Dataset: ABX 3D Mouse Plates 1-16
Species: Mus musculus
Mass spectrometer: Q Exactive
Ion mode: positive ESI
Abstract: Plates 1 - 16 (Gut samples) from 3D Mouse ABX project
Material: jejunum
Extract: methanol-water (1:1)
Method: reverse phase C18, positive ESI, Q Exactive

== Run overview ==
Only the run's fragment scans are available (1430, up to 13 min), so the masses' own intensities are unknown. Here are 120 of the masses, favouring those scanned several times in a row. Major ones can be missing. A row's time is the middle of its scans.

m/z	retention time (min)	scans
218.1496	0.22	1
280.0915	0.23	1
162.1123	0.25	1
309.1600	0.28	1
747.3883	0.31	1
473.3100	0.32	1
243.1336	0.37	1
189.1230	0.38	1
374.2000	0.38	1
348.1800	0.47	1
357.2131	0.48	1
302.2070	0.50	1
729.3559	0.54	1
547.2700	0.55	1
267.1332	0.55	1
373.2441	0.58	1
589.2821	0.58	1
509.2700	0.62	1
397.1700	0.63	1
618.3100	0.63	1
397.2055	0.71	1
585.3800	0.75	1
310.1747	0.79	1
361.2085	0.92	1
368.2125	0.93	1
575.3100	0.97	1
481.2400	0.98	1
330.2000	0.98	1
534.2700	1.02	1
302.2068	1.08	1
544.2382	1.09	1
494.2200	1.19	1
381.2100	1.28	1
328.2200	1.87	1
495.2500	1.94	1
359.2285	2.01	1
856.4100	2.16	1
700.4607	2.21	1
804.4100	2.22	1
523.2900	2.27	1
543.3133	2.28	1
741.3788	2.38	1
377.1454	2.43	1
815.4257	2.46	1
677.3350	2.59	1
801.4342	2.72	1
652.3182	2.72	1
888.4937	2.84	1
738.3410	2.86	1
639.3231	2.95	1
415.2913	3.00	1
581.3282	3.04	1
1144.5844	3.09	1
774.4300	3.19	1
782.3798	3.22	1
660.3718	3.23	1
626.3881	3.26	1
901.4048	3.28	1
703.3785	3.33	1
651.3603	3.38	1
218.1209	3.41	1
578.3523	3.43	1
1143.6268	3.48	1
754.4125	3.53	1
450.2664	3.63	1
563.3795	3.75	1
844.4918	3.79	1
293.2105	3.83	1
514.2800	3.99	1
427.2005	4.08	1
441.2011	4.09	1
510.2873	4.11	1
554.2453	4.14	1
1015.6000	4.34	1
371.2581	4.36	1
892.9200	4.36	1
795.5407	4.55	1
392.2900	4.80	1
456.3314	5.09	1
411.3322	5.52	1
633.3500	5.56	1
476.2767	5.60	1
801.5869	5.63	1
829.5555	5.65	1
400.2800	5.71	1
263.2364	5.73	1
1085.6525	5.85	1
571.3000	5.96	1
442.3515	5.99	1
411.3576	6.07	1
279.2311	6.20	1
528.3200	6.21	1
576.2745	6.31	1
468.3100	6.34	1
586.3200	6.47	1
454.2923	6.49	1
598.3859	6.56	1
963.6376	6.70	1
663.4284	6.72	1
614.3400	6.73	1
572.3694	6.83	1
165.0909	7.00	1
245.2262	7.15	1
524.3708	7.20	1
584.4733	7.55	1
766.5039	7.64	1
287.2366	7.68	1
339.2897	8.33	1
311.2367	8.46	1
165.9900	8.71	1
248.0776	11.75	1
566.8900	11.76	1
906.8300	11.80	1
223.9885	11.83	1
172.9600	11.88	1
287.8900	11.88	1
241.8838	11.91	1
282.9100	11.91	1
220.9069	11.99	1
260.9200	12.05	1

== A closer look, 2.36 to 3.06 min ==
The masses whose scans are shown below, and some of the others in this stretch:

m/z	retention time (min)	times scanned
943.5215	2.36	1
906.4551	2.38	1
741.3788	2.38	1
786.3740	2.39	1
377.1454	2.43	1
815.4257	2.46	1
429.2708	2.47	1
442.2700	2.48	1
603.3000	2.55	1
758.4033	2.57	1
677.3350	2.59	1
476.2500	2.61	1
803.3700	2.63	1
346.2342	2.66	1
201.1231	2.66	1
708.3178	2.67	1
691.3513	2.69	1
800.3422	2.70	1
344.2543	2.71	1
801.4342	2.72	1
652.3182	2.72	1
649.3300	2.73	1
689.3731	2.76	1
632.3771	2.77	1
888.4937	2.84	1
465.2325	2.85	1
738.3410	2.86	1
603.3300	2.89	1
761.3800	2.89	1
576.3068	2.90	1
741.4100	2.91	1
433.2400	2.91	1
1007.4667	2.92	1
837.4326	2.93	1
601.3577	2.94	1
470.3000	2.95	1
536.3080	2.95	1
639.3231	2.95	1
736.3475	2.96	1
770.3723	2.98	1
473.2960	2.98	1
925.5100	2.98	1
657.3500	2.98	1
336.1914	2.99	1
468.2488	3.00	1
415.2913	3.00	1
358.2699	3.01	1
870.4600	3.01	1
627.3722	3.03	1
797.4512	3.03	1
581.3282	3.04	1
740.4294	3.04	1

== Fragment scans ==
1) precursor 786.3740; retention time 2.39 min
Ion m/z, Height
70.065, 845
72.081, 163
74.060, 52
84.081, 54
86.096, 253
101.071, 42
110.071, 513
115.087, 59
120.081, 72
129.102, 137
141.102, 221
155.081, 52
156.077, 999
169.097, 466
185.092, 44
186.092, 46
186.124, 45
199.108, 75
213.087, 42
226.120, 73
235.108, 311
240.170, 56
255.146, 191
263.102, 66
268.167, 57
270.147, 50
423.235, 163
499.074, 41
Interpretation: Low-mass fragments fit 169.097 C8H13N2O2+, 141.102 C7H13N2O+, 110.071 C5H8N3+, 86.096 C5H12N+, 70.065 C4H8N+. No formula scored well. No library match.

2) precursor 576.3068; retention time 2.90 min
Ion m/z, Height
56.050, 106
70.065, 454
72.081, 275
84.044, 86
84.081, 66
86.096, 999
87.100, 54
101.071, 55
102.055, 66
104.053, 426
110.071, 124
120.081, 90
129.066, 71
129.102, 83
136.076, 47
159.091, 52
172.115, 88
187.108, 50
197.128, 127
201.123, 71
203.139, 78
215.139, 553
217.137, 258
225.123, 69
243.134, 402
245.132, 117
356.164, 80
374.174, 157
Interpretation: Peaks explained: 215.139 C10H19N2O3+, 104.053 C4H10NS+, 86.096 C5H12N+, 70.065 C4H8N+. Ion formula probably C25H46N5O8S+.

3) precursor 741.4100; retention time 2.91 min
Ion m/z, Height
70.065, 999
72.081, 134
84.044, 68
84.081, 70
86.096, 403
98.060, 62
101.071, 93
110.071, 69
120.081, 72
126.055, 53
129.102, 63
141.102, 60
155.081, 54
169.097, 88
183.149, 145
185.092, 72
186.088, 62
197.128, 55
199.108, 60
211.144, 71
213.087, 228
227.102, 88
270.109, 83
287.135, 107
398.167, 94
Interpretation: Ion formula probably C33H57N8O11+. This scan alone may not settle the call.

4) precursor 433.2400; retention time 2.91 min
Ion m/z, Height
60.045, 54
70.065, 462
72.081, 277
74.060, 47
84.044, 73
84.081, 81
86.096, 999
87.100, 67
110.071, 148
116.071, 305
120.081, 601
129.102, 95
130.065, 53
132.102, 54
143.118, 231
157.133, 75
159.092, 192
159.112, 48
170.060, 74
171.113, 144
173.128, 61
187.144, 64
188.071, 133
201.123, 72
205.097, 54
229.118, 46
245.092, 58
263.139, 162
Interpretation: Low-mass fragments fit 120.081 C8H10N+, 116.071 C5H10NO2+, 86.096 C5H12N+, 72.081 C4H10N+, 70.065 C4H8N+. Tentative formulas, best first: C17H33N6O7+ 0.25. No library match.

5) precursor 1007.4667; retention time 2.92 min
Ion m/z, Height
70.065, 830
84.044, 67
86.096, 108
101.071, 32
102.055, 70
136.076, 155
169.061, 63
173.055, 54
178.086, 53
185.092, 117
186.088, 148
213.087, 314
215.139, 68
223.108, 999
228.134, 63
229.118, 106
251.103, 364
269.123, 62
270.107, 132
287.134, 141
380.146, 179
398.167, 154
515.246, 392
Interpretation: Fragments: 223.108 C11H15N2O3+, 70.065 C4H8N+. Ion formula probably C44H67N10O17+.

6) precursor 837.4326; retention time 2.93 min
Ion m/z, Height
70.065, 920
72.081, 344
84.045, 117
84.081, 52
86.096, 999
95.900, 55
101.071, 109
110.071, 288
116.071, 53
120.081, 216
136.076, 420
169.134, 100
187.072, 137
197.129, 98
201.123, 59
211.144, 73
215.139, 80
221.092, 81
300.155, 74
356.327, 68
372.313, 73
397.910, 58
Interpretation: Low-mass fragments fit 136.076 C8H10NO+, 110.071 C5H8N3+, 86.096 C5H12N+, 72.081 C4H10N+, 70.065 C4H8N+. No formula scored well. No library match.

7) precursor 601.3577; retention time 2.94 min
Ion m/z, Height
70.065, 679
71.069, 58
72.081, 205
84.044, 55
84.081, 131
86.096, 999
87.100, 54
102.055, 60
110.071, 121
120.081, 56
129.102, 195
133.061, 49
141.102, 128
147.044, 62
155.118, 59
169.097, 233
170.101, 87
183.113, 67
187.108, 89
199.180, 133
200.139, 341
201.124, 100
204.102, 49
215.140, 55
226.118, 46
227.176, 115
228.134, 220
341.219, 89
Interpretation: Low-mass fragments fit 169.097 C8H13N2O2+, 86.096 C5H12N+, 84.081 C5H10N+, 72.081 C4H10N+, 70.065 C4H8N+. No formula scored well. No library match.

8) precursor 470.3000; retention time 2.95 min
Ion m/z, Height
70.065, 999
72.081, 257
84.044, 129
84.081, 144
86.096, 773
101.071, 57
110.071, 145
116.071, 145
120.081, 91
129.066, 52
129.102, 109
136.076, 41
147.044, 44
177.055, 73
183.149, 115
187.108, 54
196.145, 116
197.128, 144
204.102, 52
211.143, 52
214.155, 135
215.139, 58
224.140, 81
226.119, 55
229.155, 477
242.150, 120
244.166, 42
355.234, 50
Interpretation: Low-mass fragments fit 116.071 C5H10NO2+, 110.071 C5H8N3+, 86.096 C5H12N+, 72.081 C4H10N+, 70.065 C4H8N+. Tentative formulas, best first: C27H40N3O4+ 0.19. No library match.

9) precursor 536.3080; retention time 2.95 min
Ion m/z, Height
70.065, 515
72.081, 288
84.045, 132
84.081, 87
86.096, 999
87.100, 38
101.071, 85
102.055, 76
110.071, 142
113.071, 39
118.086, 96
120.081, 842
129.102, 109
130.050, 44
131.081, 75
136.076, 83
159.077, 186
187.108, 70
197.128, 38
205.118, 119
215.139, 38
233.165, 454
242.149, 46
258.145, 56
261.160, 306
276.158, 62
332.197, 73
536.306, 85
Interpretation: Fragments: 233.165 C14H21N2O+, 120.081 C8H10N+, 86.096 C5H12N+, 70.065 C4H8N+. C26H42N5O7+; most likely C26H41N5O7 as [M+H]+. No structure assigned. Likely class: Carboxylic acids and derivatives.

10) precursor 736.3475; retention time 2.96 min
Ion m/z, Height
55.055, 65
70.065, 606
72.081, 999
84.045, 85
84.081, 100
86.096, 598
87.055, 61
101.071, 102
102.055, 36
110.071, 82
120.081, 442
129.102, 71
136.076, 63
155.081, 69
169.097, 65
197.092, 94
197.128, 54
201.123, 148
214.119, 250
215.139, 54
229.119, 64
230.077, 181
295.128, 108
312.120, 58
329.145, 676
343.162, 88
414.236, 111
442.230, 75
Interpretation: Fragment formulas: 230.077 C8H12N3O5+, 214.119 C9H16N3O3+, 120.081 C8H10N+, 86.096 C5H12N+, 72.081 C4H10N+, 70.065 C4H8N+. C33H50N7O12+; most likely C33H49N7O12 as [M+H]+. No structure assigned.
Structure candidates for C33H49N7O12 [M+H]+, most likely first:
0.10 CCC(C)C(NC(=O)C(CC(=O)O)NC(=O)C(CC(N)=O)NC(=O)C(N)C(C)C)C(=O)NC(Cc1ccccc1)C(=O)NC(CCC(=O)O)C(=O)O (in silico)
0.90 not listed

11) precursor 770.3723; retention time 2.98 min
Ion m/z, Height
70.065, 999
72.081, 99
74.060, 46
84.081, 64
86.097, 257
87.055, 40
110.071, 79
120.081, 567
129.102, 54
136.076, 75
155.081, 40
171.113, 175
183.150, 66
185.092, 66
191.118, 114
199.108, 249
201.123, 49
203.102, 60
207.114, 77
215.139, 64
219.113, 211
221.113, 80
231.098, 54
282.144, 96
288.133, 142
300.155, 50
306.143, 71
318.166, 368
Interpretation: Fragment formulas: 318.166 C13H24N3O6+, 219.113 C12H15N2O2+, 199.108 C9H15N2O3+, 120.081 C8H10N+, 86.097 C5H12N+, 70.065 C4H8N+. Ion formula probably C37H52N7O11+.

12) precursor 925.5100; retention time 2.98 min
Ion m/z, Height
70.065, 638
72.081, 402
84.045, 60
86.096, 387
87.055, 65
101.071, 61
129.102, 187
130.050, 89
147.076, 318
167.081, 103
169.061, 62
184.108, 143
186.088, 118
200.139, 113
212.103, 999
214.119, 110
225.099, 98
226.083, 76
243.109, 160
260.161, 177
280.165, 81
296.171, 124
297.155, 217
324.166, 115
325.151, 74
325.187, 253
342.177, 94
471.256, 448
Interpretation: Ion formula probably C40H77N8O12S2+. Another ion of the same compound would help confirm this.

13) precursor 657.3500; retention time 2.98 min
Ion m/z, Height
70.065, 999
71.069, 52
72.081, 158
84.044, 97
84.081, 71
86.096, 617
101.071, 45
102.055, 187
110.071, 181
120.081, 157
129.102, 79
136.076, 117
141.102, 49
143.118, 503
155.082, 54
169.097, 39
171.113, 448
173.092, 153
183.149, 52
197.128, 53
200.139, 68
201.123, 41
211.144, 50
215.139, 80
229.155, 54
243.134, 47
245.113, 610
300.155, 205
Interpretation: Low-mass fragments fit 171.113 C8H15N2O2+, 143.118 C7H15N2O+, 102.055 C4H8NO2+, 86.096 C5H12N+, 70.065 C4H8N+. No formula scored well. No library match.

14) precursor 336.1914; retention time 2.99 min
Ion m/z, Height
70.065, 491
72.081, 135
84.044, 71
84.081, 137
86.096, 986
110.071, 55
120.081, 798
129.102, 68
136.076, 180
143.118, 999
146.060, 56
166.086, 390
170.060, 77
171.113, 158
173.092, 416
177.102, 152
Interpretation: C17H26N3O4+; most likely C17H25N3O4 as [M+H]+. No structure assigned.
Structure candidates for C17H25N3O4 [M+H]+, most likely first:
0.22 Gly-Ile-Phe, CCC(C)C(NC(=O)CN)C(=O)NC(Cc1ccccc1)C(=O)O
0.19 Gly-Leu-Phe, CC(C)CC(NC(=O)CN)C(=O)NC(Cc1ccccc1)C(=O)O
0.59 not listed

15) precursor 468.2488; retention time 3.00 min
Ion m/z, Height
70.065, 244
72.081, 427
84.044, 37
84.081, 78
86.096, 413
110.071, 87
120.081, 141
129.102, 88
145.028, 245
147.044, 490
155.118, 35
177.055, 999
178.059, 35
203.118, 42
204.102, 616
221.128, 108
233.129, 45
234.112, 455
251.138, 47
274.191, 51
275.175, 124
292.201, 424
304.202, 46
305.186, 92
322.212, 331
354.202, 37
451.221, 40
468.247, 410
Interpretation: C26H34N3O5+; most likely C26H33N3O5 as [M+H]+. No structure assigned.
Structure candidates for C26H33N3O5 [M+H]+, most likely first:
0.18 COc1cc(C=CC(=O)N(CCCCN)CCCNC(=O)C=Cc2ccc(O)cc2)ccc1O
0.10 COc1cc(C=CC(=O)NCCCN(CCCCN)C(=O)C=Cc2ccc(O)cc2)ccc1O
0.04 COc1cc(C=CC(=O)NCCCCNCCCNC(=O)C=Cc2ccc(O)cc2)ccc1O
0.04 COc1cc(C=CC(=O)NCCCNCCCCNC(=O)C=Cc2ccc(O)cc2)ccc1O
0.64 not listed

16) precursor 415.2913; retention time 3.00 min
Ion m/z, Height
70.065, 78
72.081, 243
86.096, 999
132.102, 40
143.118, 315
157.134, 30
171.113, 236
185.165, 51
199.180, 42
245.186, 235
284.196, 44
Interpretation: Peaks explained: 245.186 C12H25N2O3+, 171.113 C8H15N2O2+, 143.118 C7H15N2O+, 86.096 C5H12N+, 72.081 C4H10N+, 70.065 C4H8N+. Tentatively CC(C)CC(NC(=O)C(CC(C)C)NC(=O)C(NC(=O)C(C)N)C(C)C)C(=O)O or a related isomer (C20H38N4O5, [M+H]+). Likely class: Polypeptides.

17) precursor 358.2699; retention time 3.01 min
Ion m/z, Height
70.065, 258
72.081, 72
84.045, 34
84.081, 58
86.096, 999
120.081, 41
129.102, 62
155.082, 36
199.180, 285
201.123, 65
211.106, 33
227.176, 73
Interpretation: Assigned ions: 227.176 C12H23N2O2+, 199.180 C11H23N2O+, 86.096 C5H12N+, 70.065 C4H8N+. C18H36N3O4+; most likely C18H35N3O4 as [M+H]+. No structure assigned.
Structure candidates for C18H35N3O4 [M+H]+, most likely first:
0.15 Leu-leu-leu, CC(C)CC(N)C(=O)NC(CC(C)C)C(=O)NC(CC(C)C)C(=O)O
0.04 Ile-Ile-Ile, CCC(C)C(N)C(=O)NC(C(=O)NC(C(=O)O)C(C)CC)C(C)CC
0.81 not listed

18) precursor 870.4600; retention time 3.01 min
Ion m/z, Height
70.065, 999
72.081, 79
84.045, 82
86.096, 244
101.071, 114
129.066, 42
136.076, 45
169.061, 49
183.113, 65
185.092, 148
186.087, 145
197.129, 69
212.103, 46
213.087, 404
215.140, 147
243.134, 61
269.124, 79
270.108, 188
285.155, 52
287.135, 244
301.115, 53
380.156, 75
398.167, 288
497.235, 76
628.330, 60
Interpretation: Peaks explained: 270.108 C11H16N3O5+, 215.140 C10H19N2O3+, 213.087 C9H13N2O4+, 185.092 C8H13N2O3+, 86.096 C5H12N+, 70.065 C4H8N+. C38H64N9O14+; most likely C38H63N9O14 as [M+H]+. No structure assigned.

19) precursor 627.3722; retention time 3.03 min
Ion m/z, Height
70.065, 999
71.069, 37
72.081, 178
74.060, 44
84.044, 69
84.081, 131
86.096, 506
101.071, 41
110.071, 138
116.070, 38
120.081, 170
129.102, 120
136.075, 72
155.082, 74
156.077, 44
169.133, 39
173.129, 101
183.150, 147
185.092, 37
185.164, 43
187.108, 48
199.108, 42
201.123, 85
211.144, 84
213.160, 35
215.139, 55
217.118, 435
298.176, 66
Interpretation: Peaks explained: 217.118 C9H17N2O4+, 86.096 C5H12N+, 72.081 C4H10N+, 70.065 C4H8N+. Tentatively CCC(C)C(NC(=O)C1CCCN1C(=O)C(NC(=O)C1CCCN1C(=O)C(NC(=O)C(N)CO)C(C)CC)C(C)O)C(=O)O or a related isomer (C29H50N6O9, [M+H]+). Likely class: Polypeptides.

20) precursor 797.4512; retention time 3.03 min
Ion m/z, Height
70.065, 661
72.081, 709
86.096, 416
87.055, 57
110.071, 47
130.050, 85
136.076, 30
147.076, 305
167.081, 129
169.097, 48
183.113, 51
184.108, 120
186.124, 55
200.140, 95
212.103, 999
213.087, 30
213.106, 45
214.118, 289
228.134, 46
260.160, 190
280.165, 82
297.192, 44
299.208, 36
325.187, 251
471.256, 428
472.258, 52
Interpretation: Assigned ions: 212.103 C9H14N3O3+, 72.081 C4H10N+. C35H61N10O11+; most likely C35H60N10O11 as [M+H]+. No structure assigned. Likely class: Polypeptides.

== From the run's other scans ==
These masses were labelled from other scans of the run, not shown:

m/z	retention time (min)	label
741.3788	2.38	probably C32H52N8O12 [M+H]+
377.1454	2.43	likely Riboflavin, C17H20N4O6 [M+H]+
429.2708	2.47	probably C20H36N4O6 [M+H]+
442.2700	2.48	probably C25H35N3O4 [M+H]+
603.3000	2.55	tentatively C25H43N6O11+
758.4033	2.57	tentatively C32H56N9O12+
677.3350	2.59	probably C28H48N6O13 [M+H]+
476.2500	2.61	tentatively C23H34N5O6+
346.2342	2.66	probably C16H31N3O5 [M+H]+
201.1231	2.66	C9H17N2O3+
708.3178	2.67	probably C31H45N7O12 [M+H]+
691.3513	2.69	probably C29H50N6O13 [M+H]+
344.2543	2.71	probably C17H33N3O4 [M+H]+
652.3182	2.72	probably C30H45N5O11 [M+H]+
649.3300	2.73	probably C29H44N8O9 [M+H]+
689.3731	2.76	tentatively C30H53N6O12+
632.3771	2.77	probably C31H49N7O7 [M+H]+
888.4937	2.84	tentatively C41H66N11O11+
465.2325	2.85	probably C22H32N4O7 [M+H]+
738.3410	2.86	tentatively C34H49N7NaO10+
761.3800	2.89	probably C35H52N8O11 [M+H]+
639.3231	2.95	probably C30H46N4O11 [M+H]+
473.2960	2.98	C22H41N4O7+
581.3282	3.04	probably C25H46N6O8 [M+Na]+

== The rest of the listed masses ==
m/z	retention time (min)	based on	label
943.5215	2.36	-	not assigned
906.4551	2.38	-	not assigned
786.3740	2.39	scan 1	not assigned
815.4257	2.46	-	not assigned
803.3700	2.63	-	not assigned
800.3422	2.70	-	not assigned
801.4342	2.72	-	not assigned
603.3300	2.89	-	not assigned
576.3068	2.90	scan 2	tentatively C25H46N5O8S+
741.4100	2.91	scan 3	tentatively C33H57N8O11+
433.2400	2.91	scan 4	not assigned
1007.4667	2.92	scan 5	tentatively C44H67N10O17+
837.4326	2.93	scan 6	not assigned
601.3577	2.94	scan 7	not assigned
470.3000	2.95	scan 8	not assigned
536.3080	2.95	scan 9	probably C26H41N5O7 [M+H]+
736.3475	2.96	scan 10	probably C33H49N7O12 [M+H]+
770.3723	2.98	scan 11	tentatively C37H52N7O11+
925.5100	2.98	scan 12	tentatively C40H77N8O12S2+
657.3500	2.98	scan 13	not assigned
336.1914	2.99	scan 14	probably C17H25N3O4 [M+H]+
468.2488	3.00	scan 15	probably C26H33N3O5 [M+H]+
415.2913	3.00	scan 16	tentatively CC(C)CC(NC(=O)C(CC(C)C)NC(=O)C(NC(=O)C(C)N)C(C)C)C(=O)O or an isomer, C20H38N4O5 [M+H]+
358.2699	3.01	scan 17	probably C18H35N3O4 [M+H]+
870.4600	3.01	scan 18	probably C38H63N9O14 [M+H]+
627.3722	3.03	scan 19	tentatively CCC(C)C(NC(=O)C1CCCN1C(=O)C(NC(=O)C1CCCN1C(=O)C(NC(=O)C(N)CO)C(C)CC)C(C)O)C(=O)O or an isomer, C29H50N6O9 [M+H]+
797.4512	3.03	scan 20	probably C35H60N10O11 [M+H]+
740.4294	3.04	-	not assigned